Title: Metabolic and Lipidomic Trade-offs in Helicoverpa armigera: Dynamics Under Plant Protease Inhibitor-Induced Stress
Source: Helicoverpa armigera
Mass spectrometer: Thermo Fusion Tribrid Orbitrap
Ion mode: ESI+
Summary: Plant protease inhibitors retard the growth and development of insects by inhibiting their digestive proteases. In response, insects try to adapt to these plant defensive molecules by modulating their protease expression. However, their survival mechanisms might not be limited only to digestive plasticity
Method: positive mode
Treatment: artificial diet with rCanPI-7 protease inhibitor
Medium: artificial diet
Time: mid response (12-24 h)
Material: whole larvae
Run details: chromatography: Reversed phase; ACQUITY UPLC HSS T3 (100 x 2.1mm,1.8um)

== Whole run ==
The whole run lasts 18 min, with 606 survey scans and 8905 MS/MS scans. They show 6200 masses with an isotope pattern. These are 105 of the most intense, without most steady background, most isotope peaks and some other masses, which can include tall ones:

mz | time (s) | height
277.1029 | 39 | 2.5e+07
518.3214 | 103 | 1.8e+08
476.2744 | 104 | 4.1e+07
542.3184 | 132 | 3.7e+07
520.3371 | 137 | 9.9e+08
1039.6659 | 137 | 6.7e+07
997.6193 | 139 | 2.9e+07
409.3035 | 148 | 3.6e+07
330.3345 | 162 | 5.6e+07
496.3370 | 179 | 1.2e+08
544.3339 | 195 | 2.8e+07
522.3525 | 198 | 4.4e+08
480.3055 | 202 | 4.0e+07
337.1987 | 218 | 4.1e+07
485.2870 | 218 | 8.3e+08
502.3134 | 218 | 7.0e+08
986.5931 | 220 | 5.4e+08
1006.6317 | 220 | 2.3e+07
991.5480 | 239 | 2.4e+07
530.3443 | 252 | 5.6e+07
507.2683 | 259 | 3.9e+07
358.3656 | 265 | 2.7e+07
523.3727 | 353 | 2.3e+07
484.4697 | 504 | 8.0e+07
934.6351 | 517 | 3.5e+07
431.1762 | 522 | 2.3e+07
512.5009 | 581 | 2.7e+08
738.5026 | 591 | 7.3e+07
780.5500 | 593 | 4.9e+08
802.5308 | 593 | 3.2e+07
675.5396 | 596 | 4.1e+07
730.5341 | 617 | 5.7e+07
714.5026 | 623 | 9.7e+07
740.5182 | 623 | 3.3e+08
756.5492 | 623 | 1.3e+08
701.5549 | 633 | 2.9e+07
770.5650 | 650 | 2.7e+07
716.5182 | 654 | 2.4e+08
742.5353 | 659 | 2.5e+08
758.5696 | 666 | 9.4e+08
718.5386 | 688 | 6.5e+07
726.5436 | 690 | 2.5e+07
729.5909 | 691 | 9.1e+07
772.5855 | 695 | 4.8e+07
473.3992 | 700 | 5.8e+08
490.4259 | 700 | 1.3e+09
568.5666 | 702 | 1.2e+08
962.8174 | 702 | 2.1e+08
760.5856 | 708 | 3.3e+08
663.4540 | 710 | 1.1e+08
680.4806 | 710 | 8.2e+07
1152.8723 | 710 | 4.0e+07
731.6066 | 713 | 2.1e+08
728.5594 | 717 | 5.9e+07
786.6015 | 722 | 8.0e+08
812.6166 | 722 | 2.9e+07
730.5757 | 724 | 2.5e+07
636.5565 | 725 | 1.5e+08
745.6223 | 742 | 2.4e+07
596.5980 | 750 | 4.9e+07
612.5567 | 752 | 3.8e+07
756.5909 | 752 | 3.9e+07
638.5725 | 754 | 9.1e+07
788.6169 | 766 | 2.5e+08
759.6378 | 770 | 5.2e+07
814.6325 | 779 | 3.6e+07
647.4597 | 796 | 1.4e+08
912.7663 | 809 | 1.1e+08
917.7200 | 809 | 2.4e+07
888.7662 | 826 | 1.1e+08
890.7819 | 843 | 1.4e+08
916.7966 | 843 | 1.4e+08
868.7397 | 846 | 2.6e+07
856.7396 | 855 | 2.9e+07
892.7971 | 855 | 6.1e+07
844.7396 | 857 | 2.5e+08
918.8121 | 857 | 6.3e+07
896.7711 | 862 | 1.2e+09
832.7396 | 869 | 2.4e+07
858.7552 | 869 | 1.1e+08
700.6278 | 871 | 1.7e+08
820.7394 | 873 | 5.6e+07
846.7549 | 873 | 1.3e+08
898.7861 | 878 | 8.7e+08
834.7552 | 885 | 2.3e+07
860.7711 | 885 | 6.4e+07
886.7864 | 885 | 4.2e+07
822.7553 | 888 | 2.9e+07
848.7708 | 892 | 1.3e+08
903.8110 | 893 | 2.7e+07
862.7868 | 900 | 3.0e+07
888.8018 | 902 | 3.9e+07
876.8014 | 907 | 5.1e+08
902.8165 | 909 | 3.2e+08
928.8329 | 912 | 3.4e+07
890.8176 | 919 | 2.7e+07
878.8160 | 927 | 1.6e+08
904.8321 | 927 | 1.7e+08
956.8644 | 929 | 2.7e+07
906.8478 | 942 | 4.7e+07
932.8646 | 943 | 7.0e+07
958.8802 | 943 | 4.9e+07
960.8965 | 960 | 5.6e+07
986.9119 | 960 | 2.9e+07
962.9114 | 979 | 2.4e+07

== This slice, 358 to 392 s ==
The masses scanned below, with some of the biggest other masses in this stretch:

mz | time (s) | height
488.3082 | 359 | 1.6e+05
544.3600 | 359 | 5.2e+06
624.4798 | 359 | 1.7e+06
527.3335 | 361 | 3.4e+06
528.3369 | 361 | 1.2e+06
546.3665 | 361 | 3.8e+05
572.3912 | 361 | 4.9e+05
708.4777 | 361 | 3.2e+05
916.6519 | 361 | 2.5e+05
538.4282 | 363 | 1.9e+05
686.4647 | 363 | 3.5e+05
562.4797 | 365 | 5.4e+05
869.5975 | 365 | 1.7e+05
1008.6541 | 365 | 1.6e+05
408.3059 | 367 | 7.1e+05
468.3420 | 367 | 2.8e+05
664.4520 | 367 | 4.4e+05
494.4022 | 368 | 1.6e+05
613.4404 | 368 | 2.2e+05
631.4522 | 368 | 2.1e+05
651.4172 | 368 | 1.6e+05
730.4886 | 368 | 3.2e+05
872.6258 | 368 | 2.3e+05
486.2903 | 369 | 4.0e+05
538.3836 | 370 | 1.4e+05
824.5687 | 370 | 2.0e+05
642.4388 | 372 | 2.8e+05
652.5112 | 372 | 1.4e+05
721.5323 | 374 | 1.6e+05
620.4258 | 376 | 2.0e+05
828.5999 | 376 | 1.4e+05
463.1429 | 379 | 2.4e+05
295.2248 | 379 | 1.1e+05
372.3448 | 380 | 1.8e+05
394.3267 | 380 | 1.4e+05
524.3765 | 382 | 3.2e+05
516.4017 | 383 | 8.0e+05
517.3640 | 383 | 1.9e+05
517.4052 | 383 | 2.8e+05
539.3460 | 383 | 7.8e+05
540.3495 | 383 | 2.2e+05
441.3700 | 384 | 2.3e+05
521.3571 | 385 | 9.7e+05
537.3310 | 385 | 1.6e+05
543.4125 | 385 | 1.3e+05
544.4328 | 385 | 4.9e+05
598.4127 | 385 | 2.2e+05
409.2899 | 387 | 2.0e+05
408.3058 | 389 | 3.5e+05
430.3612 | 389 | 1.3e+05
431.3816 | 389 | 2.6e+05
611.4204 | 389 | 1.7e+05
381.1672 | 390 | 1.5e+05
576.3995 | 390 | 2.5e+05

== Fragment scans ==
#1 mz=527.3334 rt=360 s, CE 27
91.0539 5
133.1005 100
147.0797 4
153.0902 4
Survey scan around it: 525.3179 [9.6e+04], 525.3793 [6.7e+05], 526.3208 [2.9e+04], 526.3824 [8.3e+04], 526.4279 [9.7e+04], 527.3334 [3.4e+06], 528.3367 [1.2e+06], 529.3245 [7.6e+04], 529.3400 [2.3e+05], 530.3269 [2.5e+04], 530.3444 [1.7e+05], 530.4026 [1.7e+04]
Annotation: C32H47O6+; most likely C32H46O6 as [M+H]+. No structure assigned. Estimated probability 0.78.
Peaks:
  m/z 133.1005 C10H13+
  m/z 91.0539 C7H7+

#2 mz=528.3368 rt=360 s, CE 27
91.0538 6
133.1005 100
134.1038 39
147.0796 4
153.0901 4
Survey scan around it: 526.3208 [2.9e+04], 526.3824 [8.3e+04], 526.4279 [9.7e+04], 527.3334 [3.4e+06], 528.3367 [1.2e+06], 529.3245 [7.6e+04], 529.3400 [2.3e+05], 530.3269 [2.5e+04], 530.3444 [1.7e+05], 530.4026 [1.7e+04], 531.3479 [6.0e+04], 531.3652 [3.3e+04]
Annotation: Tentative composition C32H47O6+. The selected precursor is its M+1 isotope peak. Estimated probability 0.72.

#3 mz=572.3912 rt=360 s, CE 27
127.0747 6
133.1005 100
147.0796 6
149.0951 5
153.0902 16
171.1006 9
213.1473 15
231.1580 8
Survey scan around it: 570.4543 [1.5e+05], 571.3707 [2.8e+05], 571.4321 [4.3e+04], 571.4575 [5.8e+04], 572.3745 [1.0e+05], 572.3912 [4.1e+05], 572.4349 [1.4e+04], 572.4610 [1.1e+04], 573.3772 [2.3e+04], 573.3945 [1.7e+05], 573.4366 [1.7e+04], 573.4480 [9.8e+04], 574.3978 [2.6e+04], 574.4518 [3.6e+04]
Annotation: C34H54NO6+; most likely C34H50O6 as [M+NH4]+. No structure assigned. Estimated probability 0.89.
Peaks:
  m/z 231.1580 C12H23O4+
  m/z 213.1473 C12H21O3+
  m/z 171.1006 C9H15O3+
  m/z 153.0902 C9H13O2+
  m/z 149.0951 C10H13O+
  m/z 147.0796 C10H11O+
  m/z 133.1005 C10H13+
  m/z 127.0747 C7H11O2+

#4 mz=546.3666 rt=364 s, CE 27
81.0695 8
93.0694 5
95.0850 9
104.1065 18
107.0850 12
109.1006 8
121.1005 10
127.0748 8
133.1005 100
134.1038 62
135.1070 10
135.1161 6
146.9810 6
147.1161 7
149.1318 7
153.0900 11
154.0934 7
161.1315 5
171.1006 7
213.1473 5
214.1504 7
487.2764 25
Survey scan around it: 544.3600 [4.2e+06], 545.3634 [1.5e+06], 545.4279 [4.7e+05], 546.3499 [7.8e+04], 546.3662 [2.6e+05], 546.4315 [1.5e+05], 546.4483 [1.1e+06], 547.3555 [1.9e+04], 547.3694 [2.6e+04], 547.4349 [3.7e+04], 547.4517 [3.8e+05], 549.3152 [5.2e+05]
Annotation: Fragments with one fitting formula: 149.1318 C11H17+, 147.1161 C11H15+, 135.1161 C10H15+, 133.1005 C10H13+, 121.1005 C9H13+, 109.1006 C8H13+, 107.0850 C8H11+, 104.1065 C5H14NO+, 95.0850 C7H11+, 81.0695 C6H9+. Possible markers: 104.1065 (choline). The spectrum may be mixed.

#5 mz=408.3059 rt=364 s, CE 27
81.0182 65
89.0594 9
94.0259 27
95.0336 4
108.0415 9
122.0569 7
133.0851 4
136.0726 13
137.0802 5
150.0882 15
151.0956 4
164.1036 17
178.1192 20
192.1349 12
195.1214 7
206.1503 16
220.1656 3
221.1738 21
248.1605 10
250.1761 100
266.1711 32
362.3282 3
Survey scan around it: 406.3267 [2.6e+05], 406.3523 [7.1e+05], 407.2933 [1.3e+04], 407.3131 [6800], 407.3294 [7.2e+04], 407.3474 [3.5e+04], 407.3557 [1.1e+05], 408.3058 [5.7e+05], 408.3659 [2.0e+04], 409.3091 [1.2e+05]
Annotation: Fragments with one fitting formula: 89.0594 C4H9O2+. Formula candidates: C22H43NNaO4+ 0.22.

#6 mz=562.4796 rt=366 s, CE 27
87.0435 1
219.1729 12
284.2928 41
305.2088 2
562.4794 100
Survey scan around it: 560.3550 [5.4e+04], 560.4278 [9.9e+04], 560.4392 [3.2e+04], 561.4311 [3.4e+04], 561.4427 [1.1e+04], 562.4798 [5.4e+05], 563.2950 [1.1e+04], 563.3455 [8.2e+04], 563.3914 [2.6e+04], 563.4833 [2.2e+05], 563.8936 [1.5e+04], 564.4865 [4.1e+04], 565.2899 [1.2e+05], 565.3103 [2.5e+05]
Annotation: Tentative composition C35H64NO4+. Estimated probability 0.86.
Peaks:
  m/z 562.4794 C35H64NO4+ precursor
  m/z 305.2088 C19H29O3+
  m/z 284.2928 C18H38NO+
  m/z 219.1729 C15H23O+

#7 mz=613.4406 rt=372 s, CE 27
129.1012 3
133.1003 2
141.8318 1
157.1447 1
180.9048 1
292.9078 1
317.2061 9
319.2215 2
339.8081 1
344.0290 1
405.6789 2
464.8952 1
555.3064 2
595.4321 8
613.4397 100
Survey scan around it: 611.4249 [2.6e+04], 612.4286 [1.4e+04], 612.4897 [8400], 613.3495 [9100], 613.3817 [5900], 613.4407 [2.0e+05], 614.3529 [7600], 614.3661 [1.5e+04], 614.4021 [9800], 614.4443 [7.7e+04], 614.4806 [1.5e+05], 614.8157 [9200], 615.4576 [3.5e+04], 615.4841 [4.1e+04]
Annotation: Unassigned.

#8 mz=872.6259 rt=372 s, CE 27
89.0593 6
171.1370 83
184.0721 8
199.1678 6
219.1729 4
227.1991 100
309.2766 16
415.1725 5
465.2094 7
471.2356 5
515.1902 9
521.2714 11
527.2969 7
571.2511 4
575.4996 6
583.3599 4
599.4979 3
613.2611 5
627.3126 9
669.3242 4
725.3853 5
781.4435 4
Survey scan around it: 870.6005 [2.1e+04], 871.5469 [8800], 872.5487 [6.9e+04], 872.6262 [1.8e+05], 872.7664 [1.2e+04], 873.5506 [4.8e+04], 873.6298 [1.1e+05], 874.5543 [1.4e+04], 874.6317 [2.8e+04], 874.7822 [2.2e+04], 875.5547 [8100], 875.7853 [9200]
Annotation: [M+NH4]+ of C44H86O15; probably CCCCCCCCCCCC(=O)OCCOCCOCCOCCOCCOCCOCCOCCOCCOCCOCCOCCOC(=O)CCCCCCC or a near isomer. Estimated probability 0.70.
Peaks:
  m/z 471.2356 C27H35O7+
  m/z 465.2094 C24H33O9+
  m/z 415.1725 C23H27O7+
  m/z 309.2766 C20H37O2+
  m/z 227.1991 C14H27O2+
  m/z 199.1678 C12H23O2+
  m/z 171.1370 C10H19O2+
  m/z 89.0593 C4H9O2+

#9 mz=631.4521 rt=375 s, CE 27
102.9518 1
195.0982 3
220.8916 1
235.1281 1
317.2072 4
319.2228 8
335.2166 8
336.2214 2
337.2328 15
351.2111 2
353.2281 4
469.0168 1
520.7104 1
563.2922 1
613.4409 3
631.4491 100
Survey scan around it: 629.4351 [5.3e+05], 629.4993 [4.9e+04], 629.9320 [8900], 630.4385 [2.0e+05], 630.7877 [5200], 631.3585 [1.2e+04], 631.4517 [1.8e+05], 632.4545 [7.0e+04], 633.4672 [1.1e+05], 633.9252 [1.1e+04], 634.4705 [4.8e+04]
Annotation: Tentative composition C36H64NaO7+. Another ion of the same compound would help confirm this. Estimated probability 0.59.
Peaks:
  m/z 631.4491 C36H64NaO7+ precursor
  m/z 613.4409 C36H62NaO6+
  m/z 351.2111 C18H32NaO5+
  m/z 335.2166 C18H32NaO4+
  m/z 235.1281 C12H20NaO3+
  m/z 195.0982 C9H16NaO3+

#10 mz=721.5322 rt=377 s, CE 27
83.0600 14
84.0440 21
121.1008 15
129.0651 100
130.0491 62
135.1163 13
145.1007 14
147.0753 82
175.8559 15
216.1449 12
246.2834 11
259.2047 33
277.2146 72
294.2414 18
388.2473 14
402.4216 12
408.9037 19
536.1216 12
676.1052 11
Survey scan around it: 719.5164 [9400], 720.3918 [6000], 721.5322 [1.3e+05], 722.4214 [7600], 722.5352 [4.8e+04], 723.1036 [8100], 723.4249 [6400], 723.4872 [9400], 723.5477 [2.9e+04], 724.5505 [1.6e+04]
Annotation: Fragments with one fitting formula: 145.1007 C11H13+, 135.1163 C10H15+, 130.0491 C5H8NO3+, 121.1008 C9H13+, 84.0440 C4H6NO+, 83.0600 C4H7N2+. Possible markers: 84.0440 (glutamate or glutamine fragment).

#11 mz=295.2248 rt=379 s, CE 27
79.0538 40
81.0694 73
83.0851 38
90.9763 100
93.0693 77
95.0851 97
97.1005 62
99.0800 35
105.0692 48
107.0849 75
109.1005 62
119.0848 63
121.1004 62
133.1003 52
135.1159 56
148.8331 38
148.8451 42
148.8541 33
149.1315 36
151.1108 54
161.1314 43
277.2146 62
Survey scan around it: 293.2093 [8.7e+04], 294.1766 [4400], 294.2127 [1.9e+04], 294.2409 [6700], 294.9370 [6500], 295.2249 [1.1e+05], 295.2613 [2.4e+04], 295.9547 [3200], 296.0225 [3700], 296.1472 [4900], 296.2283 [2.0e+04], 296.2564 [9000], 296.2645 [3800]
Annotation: Tentative composition C18H31O3+. Estimated probability 0.80.
Peaks:
  m/z 277.2146 C18H29O2+
  m/z 161.1314 C12H17+
  m/z 151.1108 C10H15O+
  m/z 149.1315 C11H17+
  m/z 135.1159 C10H15+
  m/z 133.1003 C10H13+
  m/z 121.1004 C9H13+
  m/z 119.0848 C9H11+
  m/z 109.1005 C8H13+
  m/z 107.0849 C8H11+
  m/z 105.0692 C8H9+
  m/z 99.0800 C6H11O+
  m/z 97.1005 C7H13+
  m/z 95.0851 C7H11+
  m/z 93.0693 C7H9+
  m/z 83.0851 C6H11+
  m/z 81.0694 C6H9+
  m/z 79.0538 C6H7+

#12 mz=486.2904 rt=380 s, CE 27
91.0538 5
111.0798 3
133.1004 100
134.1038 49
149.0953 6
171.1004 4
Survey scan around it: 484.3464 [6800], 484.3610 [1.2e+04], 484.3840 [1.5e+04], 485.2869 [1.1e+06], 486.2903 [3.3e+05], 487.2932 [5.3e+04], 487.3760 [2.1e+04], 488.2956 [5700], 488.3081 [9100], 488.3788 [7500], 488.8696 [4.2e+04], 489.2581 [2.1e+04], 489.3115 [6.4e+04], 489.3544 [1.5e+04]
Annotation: [M+H]+ of C29H40O6; best candidate, uncertain: CCCc1ccc(C2OC(C(O)CO)C3OC(c4ccc(CCC)cc4)OC(CCC)C3O2)cc1. The selected precursor is its M+1 isotope peak. Estimated probability 0.64.

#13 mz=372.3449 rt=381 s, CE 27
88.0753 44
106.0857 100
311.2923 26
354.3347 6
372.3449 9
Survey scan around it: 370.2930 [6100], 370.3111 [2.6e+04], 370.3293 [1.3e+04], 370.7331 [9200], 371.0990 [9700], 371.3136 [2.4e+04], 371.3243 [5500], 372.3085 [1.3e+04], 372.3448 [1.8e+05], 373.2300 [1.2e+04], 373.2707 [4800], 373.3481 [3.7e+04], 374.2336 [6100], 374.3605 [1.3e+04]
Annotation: [M+H]+ of C22H45NO3; probably N,N-bis(2-hydroxyethyl)octadecanamide, CCCCCCCCCCCCCCCCCC(=O)N(CCO)CCO or a near isomer. Estimated probability 0.77. Likely class: Fatty Acyls.
Peaks:
  m/z 372.3449 C22H46NO3+ precursor
  m/z 354.3347 C22H44NO2+
  m/z 311.2923 C20H39O2+
  m/z 106.0857 C4H12NO2+
  m/z 88.0753 C4H10NO+

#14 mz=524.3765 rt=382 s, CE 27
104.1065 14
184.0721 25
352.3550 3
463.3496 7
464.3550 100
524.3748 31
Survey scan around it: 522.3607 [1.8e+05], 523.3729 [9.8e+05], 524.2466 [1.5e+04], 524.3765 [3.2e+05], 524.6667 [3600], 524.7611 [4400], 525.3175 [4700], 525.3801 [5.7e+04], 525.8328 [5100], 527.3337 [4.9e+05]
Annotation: Composition C32H52NaO4+; not identified further. The selected precursor is its M+1 isotope peak.

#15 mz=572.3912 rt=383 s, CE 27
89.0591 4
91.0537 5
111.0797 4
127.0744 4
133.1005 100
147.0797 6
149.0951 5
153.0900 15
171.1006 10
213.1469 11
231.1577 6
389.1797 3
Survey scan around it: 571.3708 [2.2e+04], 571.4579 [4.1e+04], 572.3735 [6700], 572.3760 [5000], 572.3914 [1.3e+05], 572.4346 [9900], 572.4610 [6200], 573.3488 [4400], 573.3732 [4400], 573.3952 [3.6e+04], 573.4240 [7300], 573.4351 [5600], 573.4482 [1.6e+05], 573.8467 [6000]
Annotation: C34H54NO6+; most likely C34H50O6 as [M+NH4]+. No structure assigned. Estimated probability 0.89.
Peaks:
  m/z 231.1577 C12H23O4+
  m/z 213.1469 C12H21O3+
  m/z 171.1006 C9H15O3+
  m/z 153.0900 C9H13O2+
  m/z 149.0951 C10H13O+
  m/z 147.0797 C10H11O+
  m/z 133.1005 C10H13+
  m/z 127.0744 C7H11O2+
  m/z 91.0537 C7H7+

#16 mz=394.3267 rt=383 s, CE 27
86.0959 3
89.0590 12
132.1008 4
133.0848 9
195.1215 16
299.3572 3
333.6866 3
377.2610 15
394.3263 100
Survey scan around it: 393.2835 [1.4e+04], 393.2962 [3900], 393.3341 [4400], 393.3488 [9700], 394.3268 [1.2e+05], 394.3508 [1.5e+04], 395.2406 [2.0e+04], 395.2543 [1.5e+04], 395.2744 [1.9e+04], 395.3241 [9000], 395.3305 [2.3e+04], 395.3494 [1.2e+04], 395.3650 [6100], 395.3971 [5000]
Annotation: [M+Na]+ of C22H45NO3; a weak lead is N,N-bis(2-hydroxyethyl)octadecanamide, CCCCCCCCCCCCCCCCCC(=O)N(CCO)CCO or something close to it. Another ion of the same compound would help confirm this. Estimated probability 0.69.
Peaks:
  m/z 394.3263 C22H45NNaO3+ precursor
  m/z 132.1008 C6H14NO2+
  m/z 86.0959 C5H12N+

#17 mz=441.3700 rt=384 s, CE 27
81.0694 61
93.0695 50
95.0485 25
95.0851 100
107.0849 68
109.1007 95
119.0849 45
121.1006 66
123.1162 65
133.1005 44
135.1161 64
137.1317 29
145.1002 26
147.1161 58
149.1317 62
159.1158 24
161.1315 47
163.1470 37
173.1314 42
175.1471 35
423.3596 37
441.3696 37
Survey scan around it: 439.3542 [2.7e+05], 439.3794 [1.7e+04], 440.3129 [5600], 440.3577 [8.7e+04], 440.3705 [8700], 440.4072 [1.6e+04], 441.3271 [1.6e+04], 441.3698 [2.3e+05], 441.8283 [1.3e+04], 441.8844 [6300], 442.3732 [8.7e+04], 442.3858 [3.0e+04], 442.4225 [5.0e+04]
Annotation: Composition C30H49O2+; not identified further. Estimated probability 0.98. Likely class: Prenol lipids. A better scan would help confirm this.
Peaks:
  m/z 441.3696 C30H49O2+ precursor
  m/z 423.3596 C30H47O+
  m/z 175.1471 C13H19+
  m/z 173.1314 C13H17+
  m/z 163.1470 C12H19+
  m/z 161.1315 C12H17+
  m/z 159.1158 C12H15+
  m/z 149.1317 C11H17+
  m/z 147.1161 C11H15+
  m/z 145.1002 C11H13+
  m/z 137.1317 C10H17+
  m/z 135.1161 C10H15+
  m/z 133.1005 C10H13+
  m/z 123.1162 C9H15+
  m/z 121.1006 C9H13+
  m/z 119.0849 C9H11+
  m/z 109.1007 C8H13+
  m/z 107.0849 C8H11+
  m/z 95.0851 C7H11+
  m/z 95.0485 C6H7O+
  m/z 93.0695 C7H9+
  m/z 81.0694 C6H9+
Possible structures for C30H48O2 [M+H]+ (probability):
  0.07 allobetulone, CC1(C)CCC23CCC4(C)C(CCC5C6(C)CCC(=O)C(C)(C)C6CCC54C)C2C1OC3
  0.04 Betulinaldehyde, C=C(C)C1CCC2(C=O)CCC3(C)C(CCC4C5(C)CCC(O)C(C)(C)C5CCC43C)C12
  0.03 CC1(C)CCC23CCC4(C)C(CCC5C6(C)C(=O)CCC(C)(C)C6CCC54C)C2C1OC3
  0.03 C=C(C=O)C1CCC2(C)CCC3(C)C(CCC4C5(C)CCC(O)C(C)(C)C5CCC43C)C12
  0.83 something else

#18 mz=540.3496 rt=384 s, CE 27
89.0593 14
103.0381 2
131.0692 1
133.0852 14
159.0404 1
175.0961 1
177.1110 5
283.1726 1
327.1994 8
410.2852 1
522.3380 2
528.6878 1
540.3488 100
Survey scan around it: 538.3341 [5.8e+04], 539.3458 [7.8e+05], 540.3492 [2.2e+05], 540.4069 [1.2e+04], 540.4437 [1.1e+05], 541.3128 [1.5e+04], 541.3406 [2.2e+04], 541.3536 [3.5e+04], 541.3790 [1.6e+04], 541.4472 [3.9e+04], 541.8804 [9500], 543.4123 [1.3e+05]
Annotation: Mass differences fit H2O to 522.3380. Fragments with one fitting formula: 103.0381 C4H7O3+, 89.0593 C4H9O2+. Possible markers: 89.0593 (polyethylene glycol unit). Formula candidates: C29H50NO8+ 0.47; C24H50N3O10+ 0.41; C26H55NO6PS+ 0.09. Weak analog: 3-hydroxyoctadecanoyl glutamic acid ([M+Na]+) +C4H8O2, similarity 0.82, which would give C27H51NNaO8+.

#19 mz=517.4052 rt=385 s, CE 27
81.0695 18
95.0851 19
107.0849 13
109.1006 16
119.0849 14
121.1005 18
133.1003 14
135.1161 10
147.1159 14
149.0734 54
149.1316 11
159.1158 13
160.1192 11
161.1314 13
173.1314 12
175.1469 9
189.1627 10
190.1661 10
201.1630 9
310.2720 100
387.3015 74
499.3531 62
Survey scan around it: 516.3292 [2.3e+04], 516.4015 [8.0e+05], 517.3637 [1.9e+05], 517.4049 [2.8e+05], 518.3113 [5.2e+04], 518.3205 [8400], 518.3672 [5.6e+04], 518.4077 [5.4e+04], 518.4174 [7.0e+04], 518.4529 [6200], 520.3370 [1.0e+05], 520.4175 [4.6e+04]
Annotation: Fragments with one fitting formula: 149.1316 C11H17+, 135.1161 C10H15+, 133.1003 C10H13+, 121.1005 C9H13+, 119.0849 C9H11+, 109.1006 C8H13+, 107.0849 C8H11+, 95.0851 C7H11+, 81.0695 C6H9+.

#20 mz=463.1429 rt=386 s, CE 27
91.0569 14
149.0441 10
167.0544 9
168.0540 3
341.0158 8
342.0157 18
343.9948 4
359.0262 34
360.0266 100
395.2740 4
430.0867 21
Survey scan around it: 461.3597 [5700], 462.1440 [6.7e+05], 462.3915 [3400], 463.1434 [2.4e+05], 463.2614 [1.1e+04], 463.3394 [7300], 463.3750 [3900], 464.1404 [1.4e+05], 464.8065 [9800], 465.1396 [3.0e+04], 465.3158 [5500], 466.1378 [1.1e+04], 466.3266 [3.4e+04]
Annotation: Reads as siloxane background ion. A better scan would help confirm this. Estimated probability 0.93.

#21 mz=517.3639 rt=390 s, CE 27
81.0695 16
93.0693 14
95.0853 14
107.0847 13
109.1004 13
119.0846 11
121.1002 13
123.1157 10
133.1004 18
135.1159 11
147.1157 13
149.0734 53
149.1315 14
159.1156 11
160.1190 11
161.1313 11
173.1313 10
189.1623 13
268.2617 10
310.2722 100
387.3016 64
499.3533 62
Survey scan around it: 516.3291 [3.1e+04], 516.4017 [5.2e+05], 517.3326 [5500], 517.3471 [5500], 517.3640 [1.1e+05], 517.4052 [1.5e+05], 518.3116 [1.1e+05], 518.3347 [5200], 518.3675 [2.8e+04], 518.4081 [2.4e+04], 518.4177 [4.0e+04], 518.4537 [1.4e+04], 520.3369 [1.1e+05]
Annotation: Mass differences fit H2O to 499.3533. Formula candidates: C30H49N2O5+ 0.84; C27H53N2O5S+ 0.15. If right, neutral C30H48N2O5, [M+H]+. Assuming C30H49N2O5+: fragments: 499.3533 C30H47N2O4+, 310.2722 C19H36NO2+, 268.2617 C17H34NO+, 189.1623 C14H21+, 173.1313 C13H17+, 161.1313 C12H17+, 159.1156 C12H15+, 149.1315 C11H17+, 147.1157 C11H15+, 135.1159 C10H15+, 133.1004 C10H13+, 123.1157 C9H15+, 121.1002 C9H13+, 119.0846 C9H11+, 109.1004 C8H13+, 107.0847 C8H11+, 95.0853 C7H11+, 93.0693 C7H9+, 81.0695 C6H9+. The spectrum may be mixed.

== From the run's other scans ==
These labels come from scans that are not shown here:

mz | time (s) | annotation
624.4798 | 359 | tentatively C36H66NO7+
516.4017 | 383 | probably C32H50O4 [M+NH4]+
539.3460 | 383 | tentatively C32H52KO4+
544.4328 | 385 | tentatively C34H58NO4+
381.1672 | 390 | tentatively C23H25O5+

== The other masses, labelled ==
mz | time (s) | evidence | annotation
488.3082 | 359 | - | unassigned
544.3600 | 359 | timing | probably [M+NH4]+ of the molecule that gives 527.3335 (C32H46O6)
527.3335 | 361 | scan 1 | probably C32H46O6 [M+H]+
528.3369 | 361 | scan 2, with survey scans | probably an isotope peak of 527.3335
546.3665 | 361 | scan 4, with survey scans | probably an isotope peak of 544.3600
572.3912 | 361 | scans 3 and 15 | probably C34H50O6 [M+NH4]+
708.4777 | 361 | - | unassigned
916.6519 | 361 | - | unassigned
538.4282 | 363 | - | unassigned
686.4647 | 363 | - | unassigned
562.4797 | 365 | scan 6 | tentatively C35H64NO4+
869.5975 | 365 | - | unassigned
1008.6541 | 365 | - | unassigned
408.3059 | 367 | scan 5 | unassigned
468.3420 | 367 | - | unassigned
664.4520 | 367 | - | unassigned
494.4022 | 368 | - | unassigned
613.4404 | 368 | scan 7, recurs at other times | unassigned (perhaps background, or a peak's tail)
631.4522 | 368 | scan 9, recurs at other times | tentatively C36H64NaO7+ (perhaps background, or a peak's tail)
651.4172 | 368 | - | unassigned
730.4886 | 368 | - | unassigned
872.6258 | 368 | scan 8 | likely CCCCCCCCCCCC(=O)OCCOCCOCCOCCOCCOCCOCCOCCOCCOCCOCCOCCOC(=O)CCCCCCC or an isomer, C44H86O15 [M+NH4]+, usually a lab contaminant
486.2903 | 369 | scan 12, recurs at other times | perhaps an isotope peak of C29H41O6+ (perhaps background, or a peak's tail)
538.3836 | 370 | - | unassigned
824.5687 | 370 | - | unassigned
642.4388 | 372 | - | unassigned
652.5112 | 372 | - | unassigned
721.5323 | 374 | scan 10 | unassigned
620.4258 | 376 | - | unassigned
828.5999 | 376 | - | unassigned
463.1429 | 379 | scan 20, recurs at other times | probably a siloxane background ion (perhaps background, or a peak's tail)
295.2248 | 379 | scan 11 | tentatively C18H31O3+
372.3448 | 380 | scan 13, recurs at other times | likely N,N-bis(2-hydroxyethyl)octadecanamide or an isomer, C22H45NO3 [M+H]+, usually a lab contaminant (perhaps background, or a peak's tail)
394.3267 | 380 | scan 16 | tentatively N,N-bis(2-hydroxyethyl)octadecanamide or an isomer, C22H45NO3 [M+Na]+, usually a lab contaminant
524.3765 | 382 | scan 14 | perhaps an isotope peak of C32H52NaO4+
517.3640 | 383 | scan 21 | unassigned
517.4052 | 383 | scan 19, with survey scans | probably an isotope peak of 516.4017
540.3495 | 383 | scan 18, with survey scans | probably an isotope peak of 539.3460
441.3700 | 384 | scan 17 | probably C30H49O2+
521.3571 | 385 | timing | probably [M+Na]+ of the molecule that gives 516.4017 (C32H50O4)
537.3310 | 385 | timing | probably [M+K]+ of the molecule that gives 516.4017 (C32H50O4)
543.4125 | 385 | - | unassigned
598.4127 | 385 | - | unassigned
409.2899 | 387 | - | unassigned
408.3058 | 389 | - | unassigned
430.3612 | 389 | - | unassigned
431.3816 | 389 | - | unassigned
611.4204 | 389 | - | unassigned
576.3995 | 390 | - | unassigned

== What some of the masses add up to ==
- At 361 s, 2 masses probably come from one molecule, C32H46O6: 527.3335 [M+H]+ and 544.3600 [M+NH4]+.
- At 383 s, 3 masses probably come from one molecule, C32H50O4: 516.4017 [M+NH4]+, 521.3571 [M+Na]+ and 537.3310 [M+K]+.